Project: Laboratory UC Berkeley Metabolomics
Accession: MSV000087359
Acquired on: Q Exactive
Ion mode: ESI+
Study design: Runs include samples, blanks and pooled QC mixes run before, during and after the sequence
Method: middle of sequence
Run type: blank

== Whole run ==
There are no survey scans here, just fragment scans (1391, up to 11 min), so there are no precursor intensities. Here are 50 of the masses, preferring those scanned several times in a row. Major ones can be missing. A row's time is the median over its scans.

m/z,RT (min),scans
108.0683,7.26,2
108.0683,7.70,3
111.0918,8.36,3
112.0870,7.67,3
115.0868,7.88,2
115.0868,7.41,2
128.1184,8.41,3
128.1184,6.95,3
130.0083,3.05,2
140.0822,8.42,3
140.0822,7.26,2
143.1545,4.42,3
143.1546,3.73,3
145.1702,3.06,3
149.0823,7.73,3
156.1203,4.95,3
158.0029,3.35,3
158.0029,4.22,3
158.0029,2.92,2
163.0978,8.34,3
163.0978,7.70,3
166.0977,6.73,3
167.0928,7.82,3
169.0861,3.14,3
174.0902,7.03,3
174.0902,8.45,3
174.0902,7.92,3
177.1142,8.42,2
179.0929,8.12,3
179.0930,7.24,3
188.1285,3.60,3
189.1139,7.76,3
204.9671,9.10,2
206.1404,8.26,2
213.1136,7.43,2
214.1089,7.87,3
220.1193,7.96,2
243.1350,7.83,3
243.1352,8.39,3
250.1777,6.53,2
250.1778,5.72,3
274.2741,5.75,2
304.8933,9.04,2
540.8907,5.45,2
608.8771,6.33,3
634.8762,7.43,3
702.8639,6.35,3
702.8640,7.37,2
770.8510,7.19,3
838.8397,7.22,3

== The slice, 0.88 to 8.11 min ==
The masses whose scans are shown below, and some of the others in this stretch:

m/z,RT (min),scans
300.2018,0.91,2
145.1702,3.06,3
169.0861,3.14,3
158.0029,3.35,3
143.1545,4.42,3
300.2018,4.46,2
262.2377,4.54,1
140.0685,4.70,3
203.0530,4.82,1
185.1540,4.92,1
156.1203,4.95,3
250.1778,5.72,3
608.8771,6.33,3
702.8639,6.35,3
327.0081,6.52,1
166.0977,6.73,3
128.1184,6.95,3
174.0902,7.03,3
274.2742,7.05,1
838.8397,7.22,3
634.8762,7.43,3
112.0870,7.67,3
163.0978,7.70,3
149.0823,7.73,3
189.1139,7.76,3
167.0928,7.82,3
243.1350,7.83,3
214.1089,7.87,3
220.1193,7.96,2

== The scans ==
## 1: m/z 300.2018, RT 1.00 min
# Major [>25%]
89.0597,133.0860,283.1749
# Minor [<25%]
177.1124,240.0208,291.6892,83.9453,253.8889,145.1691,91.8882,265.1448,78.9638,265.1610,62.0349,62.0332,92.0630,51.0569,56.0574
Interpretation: The ion is C12H30NO7+. This ion alone may not settle the call.
Peak assignments: m/z 283.1749 C12H27O7+ (NH3 lost) | m/z 133.0860 C6H13O3+ | m/z 89.0597 C4H9O2+

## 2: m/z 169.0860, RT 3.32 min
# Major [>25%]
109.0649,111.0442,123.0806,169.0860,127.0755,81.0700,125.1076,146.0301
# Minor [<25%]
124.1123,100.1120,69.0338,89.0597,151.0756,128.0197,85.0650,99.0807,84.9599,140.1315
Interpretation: Likely formula C9H12O3 ([M+H]+, ion C9H13O3+).
Peak assignments: m/z 169.0860 C9H13O3+ precursor | m/z 151.0756 C9H11O2+ (H2O lost) | m/z 127.0755 C7H11O2+ (C2H2O lost) | m/z 123.0806 C8H11O+ (CH2O2 lost) | m/z 111.0442 C6H7O2+ (C3H6O lost) | m/z 109.0649 C7H9O+ (C2H4O2 lost) | m/z 99.0807 C6H11O+ (C3H2O2 lost) | m/z 89.0597 C4H9O2+ (C5H4O lost) | m/z 85.0650 C5H9O+ (C4H4O2 lost) | m/z 81.0700 C6H9+ (C3H4O3 lost) | m/z 69.0338 C4H5O+ (C5H8O2 lost)
Possible structures for C9H12O3 [M+H]+ (probability): 3,5-dimethyl-5-(2-oxopropyl)furan-2-one, CC(=O)CC1(C)C=C(C)C(=O)O1 0.12 | 3-methyl-2-(3-oxobutyl)-2H-furan-5-one, CC(=O)CCC1OC(=O)C=C1C 0.09 | 2-(3-oxobutyl)cyclopentane-1,3-dione, CC(=O)CCC1C(=O)CCC1=O 0.04 | CC(=O)CCC1=C(C)COC1=O (in silico) 0.04 | none of these 0.71

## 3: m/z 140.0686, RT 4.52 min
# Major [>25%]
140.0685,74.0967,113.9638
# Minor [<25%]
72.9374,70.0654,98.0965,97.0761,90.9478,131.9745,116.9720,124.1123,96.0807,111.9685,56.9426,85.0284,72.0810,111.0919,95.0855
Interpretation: Small ions: 96.0807 C6H10N+, 72.0810 C4H10N+, 70.0654 C4H8N+. Commonly read as 70.0654 (proline immonium), though other structures fit. No confident formula. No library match.

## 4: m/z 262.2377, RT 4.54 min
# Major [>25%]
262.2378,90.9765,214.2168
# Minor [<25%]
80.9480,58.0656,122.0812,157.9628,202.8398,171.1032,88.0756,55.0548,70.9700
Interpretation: The ion is C14H32NO3+. A better scan would help confirm this.

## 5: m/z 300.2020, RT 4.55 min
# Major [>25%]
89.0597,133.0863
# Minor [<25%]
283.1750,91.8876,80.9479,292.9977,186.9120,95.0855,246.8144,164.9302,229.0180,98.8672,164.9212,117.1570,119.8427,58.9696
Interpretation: Tentatively Hexaethylene glycol, OCCOCCOCCOCCOCCOCCO or a related isomer (C12H26O7, [M+NH4]+). A better scan would help confirm this.
Peak assignments: m/z 283.1750 C12H27O7+ (NH3 lost) | m/z 133.0863 C6H13O3+ | m/z 95.0855 C7H11+ | m/z 89.0597 C4H9O2+
Possible structures for C12H26O7 [M+NH4]+ (probability): Hexaethylene glycol, OCCOCCOCCOCCOCCOCCO 0.35 | none of these 0.65

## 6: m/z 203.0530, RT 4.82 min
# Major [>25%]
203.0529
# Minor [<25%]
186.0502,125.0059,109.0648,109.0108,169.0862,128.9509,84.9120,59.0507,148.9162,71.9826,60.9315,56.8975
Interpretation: C12H10OS, seen as [M+H]+; assigned to Diphenylsulfoxide, [O-][S+](c1ccccc1)c1ccccc1. Class: Benzene and substituted derivatives.
Peak assignments: m/z 203.0529 C12H11OS+ precursor | m/z 186.0502 C12H10S+• | m/z 125.0059 C6H5OS+ from *[S+]([O-])c1ccccc1 | m/z 109.0108 C6H5S+ (C6H6O lost)
Possible structures for C12H10OS [M+H]+ (probability): Diphenylsulfoxide, [O-][S+](c1ccccc1)c1ccccc1 0.95 | none of these 0.05

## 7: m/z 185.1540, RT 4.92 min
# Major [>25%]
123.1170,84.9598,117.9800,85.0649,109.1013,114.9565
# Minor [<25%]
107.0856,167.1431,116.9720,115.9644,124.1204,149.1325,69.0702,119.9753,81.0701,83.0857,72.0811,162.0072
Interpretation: Likely formula C11H20O2 ([M+H]+, ion C11H21O2+).
Peak assignments: m/z 167.1431 C11H19O+ (H2O lost) | m/z 149.1325 C11H17+ (2 H2O lost) | m/z 123.1170 C9H15+ (C2H6O2 lost) | m/z 109.1013 C8H13+ (C3H8O2 lost) | m/z 107.0856 C8H11+ | m/z 85.0649 C5H9O+ (C6H12O lost) | m/z 83.0857 C6H11+ (C5H10O2 lost) | m/z 81.0701 C6H9+ (C5H12O2 lost) | m/z 69.0702 C5H9+ (C6H12O2 lost)

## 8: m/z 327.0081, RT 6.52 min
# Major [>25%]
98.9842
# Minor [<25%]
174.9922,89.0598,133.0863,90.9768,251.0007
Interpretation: The ion is C9H19Cl3O4P+. Class: Organic phosphoric acids and derivatives.
Possible structures for C9H18Cl3O4P [M+H]+ (probability): Tris(1-chloro-2-propyl)phosphate, CC(CCl)OP(=O)(OC(C)CCl)OC(C)CCl 0.28 | bis(1-chloropropan-2-yl) 2-chloropropyl phosphate, CC(Cl)COP(=O)(OC(C)CCl)OC(C)CCl 0.05 | Tris(2-chloropropyl) phosphate, CC(Cl)COP(=O)(OCC(C)Cl)OCC(C)Cl 0.04 | none of these 0.63

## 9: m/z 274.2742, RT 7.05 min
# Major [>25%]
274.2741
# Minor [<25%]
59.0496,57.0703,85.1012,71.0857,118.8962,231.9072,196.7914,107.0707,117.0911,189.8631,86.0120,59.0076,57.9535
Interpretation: The ion is C16H36NO2+.
Peak assignments: m/z 274.2741 C16H36NO2+ precursor | m/z 117.0911 C6H13O2+ (C10H23N lost) | m/z 85.1012 C6H13+ (C10H23NO2 lost) | m/z 71.0857 C5H11+ | m/z 59.0496 C3H7O+ | m/z 57.0703 C4H9+

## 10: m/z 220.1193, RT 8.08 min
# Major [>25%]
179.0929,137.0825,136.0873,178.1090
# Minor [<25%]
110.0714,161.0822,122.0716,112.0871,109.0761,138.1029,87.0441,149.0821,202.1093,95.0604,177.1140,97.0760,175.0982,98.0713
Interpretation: Ion formula probably C10H14N5O+.
Peak assignments: m/z 202.1093 C10H12N5+ (H2O lost) | m/z 179.0929 C8H11N4O+ (C2H3N lost) | m/z 178.1090 C8H12N5+ (C2H2O lost) | m/z 175.0982 C9H11N4+ (CH3NO lost) | m/z 161.0822 C8H9N4+ (C2H5NO lost) | m/z 149.0821 C7H9N4+ (C3H5NO lost) | m/z 138.1029 C7H12N3+ (C3H2N2O lost) | m/z 137.0825 C6H9N4+ (C4H5NO lost) | m/z 136.0873 C7H10N3+ (C3H4N2O lost) | m/z 122.0716 C6H8N3+ (C4H6N2O lost) | m/z 112.0871 C5H10N3+ (C5H4N2O lost) | m/z 110.0714 C5H8N3+ (C5H6N2O lost) | m/z 109.0761 C6H9N2+ (C4H5N3O lost) | m/z 98.0713 C4H8N3+ (C6H6N2O lost) | m/z 97.0760 C5H9N2+ (C5H5N3O lost) | m/z 95.0604 C5H7N2+ (C5H7N3O lost)

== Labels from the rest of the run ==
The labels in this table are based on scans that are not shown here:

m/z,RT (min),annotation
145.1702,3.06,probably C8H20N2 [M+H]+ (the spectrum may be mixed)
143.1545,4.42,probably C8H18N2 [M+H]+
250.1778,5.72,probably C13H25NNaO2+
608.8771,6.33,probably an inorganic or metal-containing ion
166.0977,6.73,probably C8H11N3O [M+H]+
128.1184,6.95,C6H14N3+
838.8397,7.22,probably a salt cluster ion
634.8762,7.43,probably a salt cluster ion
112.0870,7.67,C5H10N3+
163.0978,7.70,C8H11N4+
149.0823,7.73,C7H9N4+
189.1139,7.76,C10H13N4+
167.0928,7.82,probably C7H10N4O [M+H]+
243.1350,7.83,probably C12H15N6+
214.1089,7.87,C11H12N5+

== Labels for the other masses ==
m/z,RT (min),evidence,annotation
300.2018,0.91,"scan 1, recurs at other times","probably C12H30NO7+ (perhaps background, or a peak's tail)"
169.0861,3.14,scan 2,probably C9H12O3 [M+H]+
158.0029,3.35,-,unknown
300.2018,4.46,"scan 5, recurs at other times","tentatively Hexaethylene glycol or an isomer, C12H26O7 [M+NH4]+, usually a lab contaminant (perhaps background, or a peak's tail)"
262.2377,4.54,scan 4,probably C14H32NO3+
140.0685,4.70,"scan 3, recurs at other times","unknown (perhaps background, or a peak's tail)"
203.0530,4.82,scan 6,"Diphenylsulfoxide, C12H10OS [M+H]+, usually a lab contaminant"
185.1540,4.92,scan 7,probably C11H20O2 [M+H]+
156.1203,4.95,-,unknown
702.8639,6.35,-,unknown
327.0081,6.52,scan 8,C9H19Cl3O4P+
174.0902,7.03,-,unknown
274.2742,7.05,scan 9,C16H36NO2+
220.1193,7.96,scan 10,tentatively C10H14N5O+